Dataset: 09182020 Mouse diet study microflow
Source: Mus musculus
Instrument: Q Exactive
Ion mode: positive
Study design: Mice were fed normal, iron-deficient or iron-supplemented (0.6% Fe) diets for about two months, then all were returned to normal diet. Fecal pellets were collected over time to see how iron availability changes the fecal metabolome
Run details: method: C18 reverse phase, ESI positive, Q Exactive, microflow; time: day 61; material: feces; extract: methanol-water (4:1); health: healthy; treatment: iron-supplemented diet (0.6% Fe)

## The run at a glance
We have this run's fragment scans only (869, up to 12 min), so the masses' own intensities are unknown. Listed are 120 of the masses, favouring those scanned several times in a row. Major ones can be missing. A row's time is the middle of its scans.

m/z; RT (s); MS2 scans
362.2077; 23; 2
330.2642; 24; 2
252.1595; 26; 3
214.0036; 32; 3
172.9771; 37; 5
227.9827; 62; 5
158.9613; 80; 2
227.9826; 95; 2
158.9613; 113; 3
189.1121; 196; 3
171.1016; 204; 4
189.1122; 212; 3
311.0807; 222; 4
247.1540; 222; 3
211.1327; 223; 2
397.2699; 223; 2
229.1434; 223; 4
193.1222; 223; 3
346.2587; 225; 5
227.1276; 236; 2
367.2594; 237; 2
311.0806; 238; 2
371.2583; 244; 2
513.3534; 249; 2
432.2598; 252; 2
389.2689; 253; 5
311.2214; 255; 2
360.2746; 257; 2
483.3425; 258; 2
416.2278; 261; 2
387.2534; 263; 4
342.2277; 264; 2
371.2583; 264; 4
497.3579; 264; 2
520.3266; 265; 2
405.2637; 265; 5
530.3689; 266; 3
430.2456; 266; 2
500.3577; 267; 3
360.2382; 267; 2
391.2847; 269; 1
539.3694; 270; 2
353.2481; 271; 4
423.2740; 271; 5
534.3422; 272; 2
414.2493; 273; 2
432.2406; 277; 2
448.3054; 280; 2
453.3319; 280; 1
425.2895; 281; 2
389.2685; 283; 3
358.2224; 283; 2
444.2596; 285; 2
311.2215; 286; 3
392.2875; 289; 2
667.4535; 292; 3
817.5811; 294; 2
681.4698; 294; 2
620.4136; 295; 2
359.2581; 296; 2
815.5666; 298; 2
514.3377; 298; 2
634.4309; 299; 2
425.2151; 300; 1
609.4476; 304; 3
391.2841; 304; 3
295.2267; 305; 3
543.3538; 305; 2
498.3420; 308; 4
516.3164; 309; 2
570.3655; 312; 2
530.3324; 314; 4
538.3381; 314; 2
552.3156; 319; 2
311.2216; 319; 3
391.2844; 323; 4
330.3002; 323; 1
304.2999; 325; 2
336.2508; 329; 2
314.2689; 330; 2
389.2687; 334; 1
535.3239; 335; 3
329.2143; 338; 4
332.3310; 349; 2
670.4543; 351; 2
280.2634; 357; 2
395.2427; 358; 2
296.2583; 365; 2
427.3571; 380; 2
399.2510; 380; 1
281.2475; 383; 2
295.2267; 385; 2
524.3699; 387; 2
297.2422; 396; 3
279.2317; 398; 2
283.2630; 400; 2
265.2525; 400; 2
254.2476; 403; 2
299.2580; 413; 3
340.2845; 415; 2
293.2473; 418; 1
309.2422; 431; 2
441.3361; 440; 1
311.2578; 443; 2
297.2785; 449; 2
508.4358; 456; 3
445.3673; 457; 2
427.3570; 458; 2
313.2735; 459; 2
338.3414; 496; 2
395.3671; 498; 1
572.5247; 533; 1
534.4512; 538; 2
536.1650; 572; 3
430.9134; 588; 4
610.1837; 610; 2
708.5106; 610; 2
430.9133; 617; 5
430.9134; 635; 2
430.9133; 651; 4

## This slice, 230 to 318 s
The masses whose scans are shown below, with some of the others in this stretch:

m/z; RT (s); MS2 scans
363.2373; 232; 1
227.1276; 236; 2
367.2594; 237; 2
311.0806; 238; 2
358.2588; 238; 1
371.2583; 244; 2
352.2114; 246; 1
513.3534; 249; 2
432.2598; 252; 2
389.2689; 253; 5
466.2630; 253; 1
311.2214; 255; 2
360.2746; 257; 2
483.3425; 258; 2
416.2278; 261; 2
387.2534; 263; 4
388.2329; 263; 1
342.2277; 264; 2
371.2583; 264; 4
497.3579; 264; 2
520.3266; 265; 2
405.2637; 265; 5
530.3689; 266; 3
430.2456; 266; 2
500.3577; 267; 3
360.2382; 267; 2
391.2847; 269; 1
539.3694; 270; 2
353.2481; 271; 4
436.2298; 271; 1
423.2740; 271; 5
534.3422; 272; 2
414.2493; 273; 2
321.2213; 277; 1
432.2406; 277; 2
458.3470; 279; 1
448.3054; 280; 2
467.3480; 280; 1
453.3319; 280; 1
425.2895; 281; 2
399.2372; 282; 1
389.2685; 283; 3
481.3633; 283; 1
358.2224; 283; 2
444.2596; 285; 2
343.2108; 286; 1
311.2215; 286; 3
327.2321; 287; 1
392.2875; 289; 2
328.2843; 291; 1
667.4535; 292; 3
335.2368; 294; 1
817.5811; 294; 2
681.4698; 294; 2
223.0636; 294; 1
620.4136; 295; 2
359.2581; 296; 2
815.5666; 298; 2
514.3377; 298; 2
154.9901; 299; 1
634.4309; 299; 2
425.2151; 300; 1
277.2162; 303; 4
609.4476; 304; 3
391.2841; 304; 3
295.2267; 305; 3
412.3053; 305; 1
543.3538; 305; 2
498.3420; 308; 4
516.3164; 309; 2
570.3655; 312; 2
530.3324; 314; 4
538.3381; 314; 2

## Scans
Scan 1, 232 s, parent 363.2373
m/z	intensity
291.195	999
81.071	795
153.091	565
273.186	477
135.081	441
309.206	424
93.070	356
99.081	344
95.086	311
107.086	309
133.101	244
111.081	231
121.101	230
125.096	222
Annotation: C18H35O7+; most likely C18H34O7 as [M+H]+. No structure assigned.
Fragment ions:
81.071 = C6H9+
93.070 = C7H9+
95.086 = C7H11+
99.081 = C6H11O+
107.086 = C8H11+
111.081 = C7H11O+
125.096 = C8H13O+
135.081 = C9H11O+
153.091 = C9H13O2+
273.186 = C18H25O2+
291.195 = C18H27O3+
309.206 = C18H29O4+ (3 H2O lost)

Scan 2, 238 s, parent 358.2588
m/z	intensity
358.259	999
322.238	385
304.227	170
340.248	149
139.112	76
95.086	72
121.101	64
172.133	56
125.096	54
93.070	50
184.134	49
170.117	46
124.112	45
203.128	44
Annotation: C19H36NO5+; most likely C19H35NO5 as [M+H]+. No structure assigned.
Fragment ions:
93.070 = C7H9+
95.086 = C7H11+
124.112 = C8H14N+
125.096 = C8H13O+
139.112 = C9H15O+
170.117 = C9H16NO2+
172.133 = C9H18NO2+
184.134 = C10H18NO2+
203.128 = C10H19O4+
304.227 = C19H30NO2+ (3 H2O lost)
322.238 = C19H32NO3+ (2 H2O lost)
340.248 = C19H34NO4+ (H2O lost)
358.259 = C19H36NO5+ (precursor)

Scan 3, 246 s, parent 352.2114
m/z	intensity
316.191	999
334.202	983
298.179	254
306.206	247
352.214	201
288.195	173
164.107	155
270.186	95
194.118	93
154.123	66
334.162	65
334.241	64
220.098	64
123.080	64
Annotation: Ion formula C19H30NO5+; adduct and structure open.
Fragment ions:
123.080 = C8H11O+
154.123 = C9H16NO+
164.107 = C10H14NO+
194.118 = C11H16NO2+
220.098 = C12H14NO3+
270.186 = C18H24NO+
298.179 = C16H26O5+•
316.191 = C19H26NO3+ (2 H2O lost)
334.202 = C19H28NO4+ (H2O lost)
352.214 = C19H30NO5+ (precursor)

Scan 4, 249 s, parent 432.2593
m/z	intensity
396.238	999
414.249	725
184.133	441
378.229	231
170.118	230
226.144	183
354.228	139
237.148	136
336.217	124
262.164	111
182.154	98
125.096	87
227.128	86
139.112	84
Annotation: Formula only (level 4): C21H37NO8, [M+H]+.
Fragment ions:
125.096 = C8H13O+
139.112 = C9H15O+
170.118 = C9H16NO2+
182.154 = C11H20NO+
184.133 = C10H18NO2+
226.144 = C12H20NO3+
227.128 = C12H19O4+
354.228 = C19H32NO5+ (C2H6O3 lost)
378.229 = C21H32NO5+ (3 H2O lost)
396.238 = C21H34NO6+ (2 H2O lost)
414.249 = C21H36NO7+ (H2O lost)

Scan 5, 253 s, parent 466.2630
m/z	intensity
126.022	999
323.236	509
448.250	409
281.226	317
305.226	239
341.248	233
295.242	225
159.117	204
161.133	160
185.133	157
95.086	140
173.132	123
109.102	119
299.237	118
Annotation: Ion formula C25H40NO5S+; adduct and structure open.
Fragment ions:
95.086 = C7H11+
109.102 = C8H13+
126.022 = C2H8NO3S+
159.117 = C12H15+
161.133 = C12H17+
173.132 = C13H17+
185.133 = C14H17+
281.226 = C21H29+
295.242 = C22H31+
305.226 = C23H29+
341.248 = C23H33O2+

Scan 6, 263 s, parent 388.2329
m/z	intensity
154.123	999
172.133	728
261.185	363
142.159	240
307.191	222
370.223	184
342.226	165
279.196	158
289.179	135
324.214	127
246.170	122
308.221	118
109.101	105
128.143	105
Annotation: C19H34NO7+; most likely C19H33NO7 as [M+H]+. No structure assigned.
Fragment ions:
109.101 = C8H13+
128.143 = C8H18N+
142.159 = C9H20N+
154.123 = C9H16NO+
172.133 = C9H18NO2+
246.170 = C12H24NO4+
261.185 = C17H25O2+
279.196 = C17H27O3+
307.191 = C18H27O4+
370.223 = C19H32NO6+ (H2O lost)

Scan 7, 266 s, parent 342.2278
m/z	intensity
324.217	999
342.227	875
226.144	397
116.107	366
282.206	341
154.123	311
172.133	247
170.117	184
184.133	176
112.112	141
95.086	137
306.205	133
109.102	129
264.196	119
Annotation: Ion formula C18H32NO5+; adduct and structure open.
Fragment ions:
95.086 = C7H11+
109.102 = C8H13+
112.112 = C7H14N+
116.107 = C6H14NO+
154.123 = C9H16NO+
170.117 = C9H16NO2+
172.133 = C9H18NO2+
184.133 = C10H18NO2+
226.144 = C12H20NO3+
264.196 = C16H26NO2+ (C2H6O3 lost)
324.217 = C18H30NO4+ (H2O lost)
342.227 = C18H32NO5+ (precursor)

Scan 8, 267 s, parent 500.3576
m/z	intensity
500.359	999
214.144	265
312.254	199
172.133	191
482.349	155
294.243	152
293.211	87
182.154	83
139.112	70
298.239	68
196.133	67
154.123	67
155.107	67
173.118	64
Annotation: Ion formula probably C27H50NO7+.
Fragment ions:
139.112 = C9H15O+
154.123 = C9H16NO+
155.107 = C9H15O2+
172.133 = C9H18NO2+
173.118 = C9H17O3+
182.154 = C11H20NO+
196.133 = C11H18NO2+
214.144 = C11H20NO3+
294.243 = C18H32NO2+
298.239 = C17H32NO3+
312.254 = C18H34NO3+
482.349 = C27H48NO6+ (H2O lost)
500.359 = C27H50NO7+ (precursor)

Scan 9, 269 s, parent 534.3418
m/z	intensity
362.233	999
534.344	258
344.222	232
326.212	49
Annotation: C30H48NO7+ fits the precursor's mass; [M+H]+ of C30H47NO7. Structure not assigned.
Fragment ions:
326.212 = C21H28NO2+
344.222 = C21H30NO3+
362.233 = C21H32NO4+
534.344 = C30H48NO7+ (precursor)

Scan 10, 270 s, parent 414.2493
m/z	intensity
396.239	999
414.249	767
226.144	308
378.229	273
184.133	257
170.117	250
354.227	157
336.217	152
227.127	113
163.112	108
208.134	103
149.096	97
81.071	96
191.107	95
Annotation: Neutral losses: 2 H2O to 378.229. Formula candidates: C21H36NO7+ 0.85. If right, neutral C21H35NO7, [M+H]+. Under C21H36NO7+: fragments: 396.239 C21H34NO6+, 378.229 C21H32NO5+, 336.217 C19H30NO4+, 226.144 C12H20NO3+, 208.134 C12H18NO2+, 191.107 C12H15O2+, 184.133 C10H18NO2+, 170.117 C9H16NO2+, 163.112 C11H15O+, 149.096 C10H13O+, 81.071 C6H9+.

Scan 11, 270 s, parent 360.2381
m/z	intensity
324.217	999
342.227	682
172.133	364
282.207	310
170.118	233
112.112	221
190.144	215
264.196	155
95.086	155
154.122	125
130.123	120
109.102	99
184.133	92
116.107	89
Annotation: C18H34NO6+; most likely C18H33NO6 as [M+H]+. No structure assigned.
Fragment ions:
95.086 = C7H11+
109.102 = C8H13+
112.112 = C7H14N+
116.107 = C6H14NO+
130.123 = C7H16NO+
154.122 = C9H16NO+
170.118 = C9H16NO2+
172.133 = C9H18NO2+
184.133 = C10H18NO2+
190.144 = C9H20NO3+
264.196 = C16H26NO2+
282.207 = C16H28NO3+ (C2H6O3 lost)
324.217 = C18H30NO4+ (2 H2O lost)

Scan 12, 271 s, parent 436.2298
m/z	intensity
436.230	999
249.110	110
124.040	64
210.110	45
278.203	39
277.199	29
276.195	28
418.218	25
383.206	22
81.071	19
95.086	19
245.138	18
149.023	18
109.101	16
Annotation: By mass alone: 149.023 C8H5O3+, 124.040 C6H6NO2+, 95.086 C7H11+.

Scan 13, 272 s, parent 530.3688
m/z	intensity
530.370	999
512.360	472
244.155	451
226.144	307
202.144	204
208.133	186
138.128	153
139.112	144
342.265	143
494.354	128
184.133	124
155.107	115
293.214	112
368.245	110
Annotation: Ion formula probably C28H52NO8+.
Fragment ions:
138.128 = C9H16N+
139.112 = C9H15O+
155.107 = C9H15O2+
184.133 = C10H18NO2+
202.144 = C10H20NO3+
208.133 = C12H18NO2+
226.144 = C12H20NO3+
244.155 = C12H22NO4+
342.265 = C19H36NO4+
368.245 = C20H34NO5+
512.360 = C28H50NO7+ (H2O lost)
530.370 = C28H52NO8+ (precursor)

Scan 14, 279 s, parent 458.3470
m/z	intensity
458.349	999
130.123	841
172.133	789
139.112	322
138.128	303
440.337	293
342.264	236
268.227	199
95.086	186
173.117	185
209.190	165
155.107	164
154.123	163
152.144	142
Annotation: Ion formula C25H48NO6+; adduct and structure open.
Fragment ions:
95.086 = C7H11+
130.123 = C7H16NO+
138.128 = C9H16N+
139.112 = C9H15O+
152.144 = C10H18N+
154.123 = C9H16NO+
155.107 = C9H15O2+
172.133 = C9H18NO2+
173.117 = C9H17O3+
209.190 = C14H25O+
268.227 = C16H30NO2+
440.337 = C25H46NO5+ (H2O lost)
458.349 = C25H48NO6+ (precursor)

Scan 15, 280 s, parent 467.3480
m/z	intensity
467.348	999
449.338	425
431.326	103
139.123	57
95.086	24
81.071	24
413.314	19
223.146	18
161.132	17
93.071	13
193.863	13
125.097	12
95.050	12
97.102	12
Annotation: Ion formula probably C26H47N2O5+.
Fragment ions:
81.071 = C6H9+
95.086 = C7H11+
139.123 = C8H15N2+
161.132 = C12H17+
449.338 = C26H45N2O4+ (H2O lost)
467.348 = C26H47N2O5+ (precursor)

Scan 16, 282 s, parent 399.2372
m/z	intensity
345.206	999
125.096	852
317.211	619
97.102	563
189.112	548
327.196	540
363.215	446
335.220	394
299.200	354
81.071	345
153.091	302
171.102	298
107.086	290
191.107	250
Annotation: C21H35O7+; most likely C21H34O7 as [M+H]+. No structure assigned.
Fragment ions:
81.071 = C6H9+
97.102 = C7H13+
107.086 = C8H11+
125.096 = C8H13O+
153.091 = C9H13O2+
171.102 = C9H15O3+
189.112 = C9H17O4+
191.107 = C12H15O2+
299.200 = C20H27O2+
317.211 = C20H29O3+
327.196 = C21H27O3+
345.206 = C21H29O4+ (3 H2O lost)

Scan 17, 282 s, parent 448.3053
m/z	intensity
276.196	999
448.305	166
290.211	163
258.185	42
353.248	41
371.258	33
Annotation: Ion formula C26H42NO5+; adduct and structure open.
Fragment ions:
258.185 = C17H24NO+
276.196 = C17H26NO2+
290.211 = C18H28NO2+
353.248 = C24H33O2+
448.305 = C26H42NO5+ (precursor)

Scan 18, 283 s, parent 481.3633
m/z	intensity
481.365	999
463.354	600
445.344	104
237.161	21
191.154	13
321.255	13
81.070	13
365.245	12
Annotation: Ion formula probably C27H49N2O5+.
Fragment ions:
445.344 = C27H45N2O3+ (2 H2O lost)
463.354 = C27H47N2O4+ (H2O lost)
481.365 = C27H49N2O5+ (precursor)

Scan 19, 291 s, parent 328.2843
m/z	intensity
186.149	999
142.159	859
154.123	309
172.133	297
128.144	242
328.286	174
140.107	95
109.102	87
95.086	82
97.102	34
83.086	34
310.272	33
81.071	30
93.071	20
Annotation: Ion formula probably C19H38NO3+.
Fragment ions:
95.086 = C7H11+
109.102 = C8H13+
128.144 = C8H18N+
140.107 = C8H14NO+
142.159 = C9H20N+
154.123 = C9H16NO+
172.133 = C9H18NO2+
186.149 = C10H20NO2+
328.286 = C19H38NO3+ (precursor)

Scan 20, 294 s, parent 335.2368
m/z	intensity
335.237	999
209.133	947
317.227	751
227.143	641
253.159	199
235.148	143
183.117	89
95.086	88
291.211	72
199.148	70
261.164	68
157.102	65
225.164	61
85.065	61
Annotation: Ion formula probably C24H31O+. Possibly formed in the source.
Fragment ions:
85.065 = C5H9O+
95.086 = C7H11+
157.102 = C12H13+
183.117 = C14H15+
199.148 = C15H19+
209.133 = C16H17+
225.164 = C17H21+
227.143 = C16H19O+
235.148 = C18H19+
253.159 = C18H21O+ (C6H10 lost)
261.164 = C20H21+ (C4H10O lost)
291.211 = C22H27+ (C2H4O lost)
317.227 = C24H29+ (H2O lost)
335.237 = C24H31O+ (precursor)

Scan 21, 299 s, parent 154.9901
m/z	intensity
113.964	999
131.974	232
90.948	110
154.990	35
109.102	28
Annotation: Reads as inorganic or metal-containing ion.

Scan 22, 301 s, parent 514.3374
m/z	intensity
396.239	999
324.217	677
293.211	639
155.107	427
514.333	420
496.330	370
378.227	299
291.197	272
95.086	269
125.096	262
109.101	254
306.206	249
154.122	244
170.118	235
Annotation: Ion formula probably C27H48NO8+.
Fragment ions:
95.086 = C7H11+
109.101 = C8H13+
125.096 = C8H13O+
154.122 = C9H16NO+
155.107 = C9H15O2+
170.118 = C9H16NO2+
291.197 = C18H27O3+
293.211 = C18H29O3+
324.217 = C18H30NO4+
396.239 = C21H34NO6+

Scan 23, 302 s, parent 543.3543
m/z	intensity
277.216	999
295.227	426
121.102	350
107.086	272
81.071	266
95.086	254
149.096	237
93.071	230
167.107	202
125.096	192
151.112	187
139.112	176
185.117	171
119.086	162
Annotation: By mass alone: 151.112 C10H15O+, 149.096 C10H13O+, 139.112 C9H15O+, 125.096 C8H13O+, 119.086 C9H11+, 107.086 C8H11+, 95.086 C7H11+, 93.071 C7H9+. Formula candidates: C30H47N4O5+ 0.08.

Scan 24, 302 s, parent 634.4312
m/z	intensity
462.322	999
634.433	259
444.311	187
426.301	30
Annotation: Formula candidates: C36H60NO8+ 0.80. Under C36H60NO8+: peaks explained: 462.322 C27H44NO5+, 444.311 C27H42NO4+.

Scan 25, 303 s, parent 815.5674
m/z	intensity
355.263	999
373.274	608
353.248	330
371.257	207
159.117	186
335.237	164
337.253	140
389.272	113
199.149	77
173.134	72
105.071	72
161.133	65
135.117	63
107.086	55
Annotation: By mass alone: 161.133 C12H17+, 159.117 C12H15+, 107.086 C8H11+.

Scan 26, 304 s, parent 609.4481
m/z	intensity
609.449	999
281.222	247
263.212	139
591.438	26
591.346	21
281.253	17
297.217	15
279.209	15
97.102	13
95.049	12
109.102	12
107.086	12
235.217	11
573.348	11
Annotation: Neutral losses: H2O to 591.438. By mass alone: 97.102 C7H13+.

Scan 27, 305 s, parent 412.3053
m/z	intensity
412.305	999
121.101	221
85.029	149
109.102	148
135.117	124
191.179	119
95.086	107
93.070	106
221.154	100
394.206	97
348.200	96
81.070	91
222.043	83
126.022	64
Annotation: Level 3: CAR 16:2;O | C23H41NO5 | [M+H]+. The places of the oxygens and of any double bond are not determined.
Fragment ions:
81.070 = C6H9+
85.029 = C4H5O2+
93.070 = C7H9+
95.086 = C7H11+
109.102 = C8H13+
191.179 = C14H23+
221.154 = C14H21O2+
412.305 = C23H42NO5+ (precursor)

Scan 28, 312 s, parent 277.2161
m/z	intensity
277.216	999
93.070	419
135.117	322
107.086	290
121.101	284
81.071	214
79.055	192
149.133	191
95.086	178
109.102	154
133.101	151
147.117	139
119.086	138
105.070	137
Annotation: Ion formula C18H29O2+; adduct and structure open.
Fragment ions:
79.055 = C6H7+
81.071 = C6H9+
93.070 = C7H9+
95.086 = C7H11+
105.070 = C8H9+
107.086 = C8H11+
109.102 = C8H13+
119.086 = C9H11+
149.133 = C11H17+
277.216 = C18H29O2+ (precursor)

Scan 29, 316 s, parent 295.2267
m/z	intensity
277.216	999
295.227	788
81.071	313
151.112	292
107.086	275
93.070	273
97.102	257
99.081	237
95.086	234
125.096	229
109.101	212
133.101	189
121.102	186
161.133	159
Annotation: Ion formula C18H31O3+; adduct and structure open.
Fragment ions:
81.071 = C6H9+
93.070 = C7H9+
95.086 = C7H11+
97.102 = C7H13+
99.081 = C6H11O+
107.086 = C8H11+
109.101 = C8H13+
125.096 = C8H13O+
151.112 = C10H15O+
161.133 = C12H17+
277.216 = C18H29O2+ (H2O lost)
295.227 = C18H31O3+ (precursor)

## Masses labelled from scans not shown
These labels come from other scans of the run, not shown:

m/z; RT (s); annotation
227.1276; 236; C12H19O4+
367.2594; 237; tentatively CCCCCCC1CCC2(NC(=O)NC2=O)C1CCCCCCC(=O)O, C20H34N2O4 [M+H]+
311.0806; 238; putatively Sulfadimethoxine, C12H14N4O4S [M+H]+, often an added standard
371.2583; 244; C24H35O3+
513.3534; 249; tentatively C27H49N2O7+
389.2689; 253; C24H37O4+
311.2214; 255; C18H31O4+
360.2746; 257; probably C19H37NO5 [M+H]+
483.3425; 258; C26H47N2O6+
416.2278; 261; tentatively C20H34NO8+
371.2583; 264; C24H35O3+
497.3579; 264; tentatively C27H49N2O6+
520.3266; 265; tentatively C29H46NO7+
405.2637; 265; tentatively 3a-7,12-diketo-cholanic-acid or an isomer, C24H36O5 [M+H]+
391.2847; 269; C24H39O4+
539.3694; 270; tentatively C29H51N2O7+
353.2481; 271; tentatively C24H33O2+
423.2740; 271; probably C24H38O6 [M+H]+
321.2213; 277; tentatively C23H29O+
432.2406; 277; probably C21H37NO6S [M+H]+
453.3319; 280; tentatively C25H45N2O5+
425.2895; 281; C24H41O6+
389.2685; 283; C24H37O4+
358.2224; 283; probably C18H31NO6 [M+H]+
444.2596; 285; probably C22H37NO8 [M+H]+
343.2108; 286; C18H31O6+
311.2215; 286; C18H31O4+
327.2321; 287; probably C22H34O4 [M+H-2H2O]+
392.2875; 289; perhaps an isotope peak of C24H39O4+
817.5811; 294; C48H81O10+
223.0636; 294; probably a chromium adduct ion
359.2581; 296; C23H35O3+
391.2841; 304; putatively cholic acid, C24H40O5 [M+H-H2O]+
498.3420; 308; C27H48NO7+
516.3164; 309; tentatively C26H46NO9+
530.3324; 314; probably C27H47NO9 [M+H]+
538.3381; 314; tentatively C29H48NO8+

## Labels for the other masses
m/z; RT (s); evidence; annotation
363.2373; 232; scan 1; probably C18H34O7 [M+H]+
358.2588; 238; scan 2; probably C19H35NO5 [M+H]+
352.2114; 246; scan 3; C19H30NO5+
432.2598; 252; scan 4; probably C21H37NO8 [M+H]+
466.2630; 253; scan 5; C25H40NO5S+
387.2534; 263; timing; probably [M+H-H2O]+ of the molecule that gives 405.2637 (tentatively 3a-7,12-diketo-cholanic-acid or an isomer)
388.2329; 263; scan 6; probably C19H33NO7 [M+H]+
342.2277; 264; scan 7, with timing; probably [M+H-H2O]+ of the molecule that gives 360.2382 (C18H33NO6)
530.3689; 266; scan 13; tentatively C28H52NO8+
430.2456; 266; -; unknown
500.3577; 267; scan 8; tentatively C27H50NO7+
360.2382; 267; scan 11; probably C18H33NO6 [M+H]+
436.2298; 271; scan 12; unknown
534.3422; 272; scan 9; probably C30H47NO7 [M+H]+
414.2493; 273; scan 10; unknown
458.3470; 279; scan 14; C25H48NO6+
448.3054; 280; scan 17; C26H42NO5+
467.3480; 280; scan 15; tentatively C26H47N2O5+
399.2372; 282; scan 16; probably C21H34O7 [M+H]+
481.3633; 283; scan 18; tentatively C27H49N2O5+
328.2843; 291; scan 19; tentatively C19H38NO3+
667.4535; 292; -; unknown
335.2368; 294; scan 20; tentatively C24H31O+
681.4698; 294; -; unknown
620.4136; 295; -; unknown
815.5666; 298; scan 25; unknown
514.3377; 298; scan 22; tentatively C27H48NO8+
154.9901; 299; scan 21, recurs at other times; probably an inorganic or metal-containing ion (perhaps background, or a peak's tail)
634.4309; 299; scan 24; unknown
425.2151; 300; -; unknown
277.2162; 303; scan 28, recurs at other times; C18H29O2+ (perhaps background, or a peak's tail)
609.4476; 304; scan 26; unknown
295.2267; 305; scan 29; C18H31O3+
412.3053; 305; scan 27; CAR 16:2;O, C23H41NO5 [M+H]+
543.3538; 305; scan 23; unknown
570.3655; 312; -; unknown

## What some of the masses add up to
- At 265 s, 2 masses probably come from one molecule, tentatively 3a-7,12-diketo-cholanic-acid or an isomer (C24H36O5): 405.2637 [M+H]+ and 387.2534 [M+H-H2O]+.
- At 267 s, 2 masses probably come from one molecule, C18H33NO6: 360.2382 [M+H]+ and 342.2277 [M+H-H2O]+.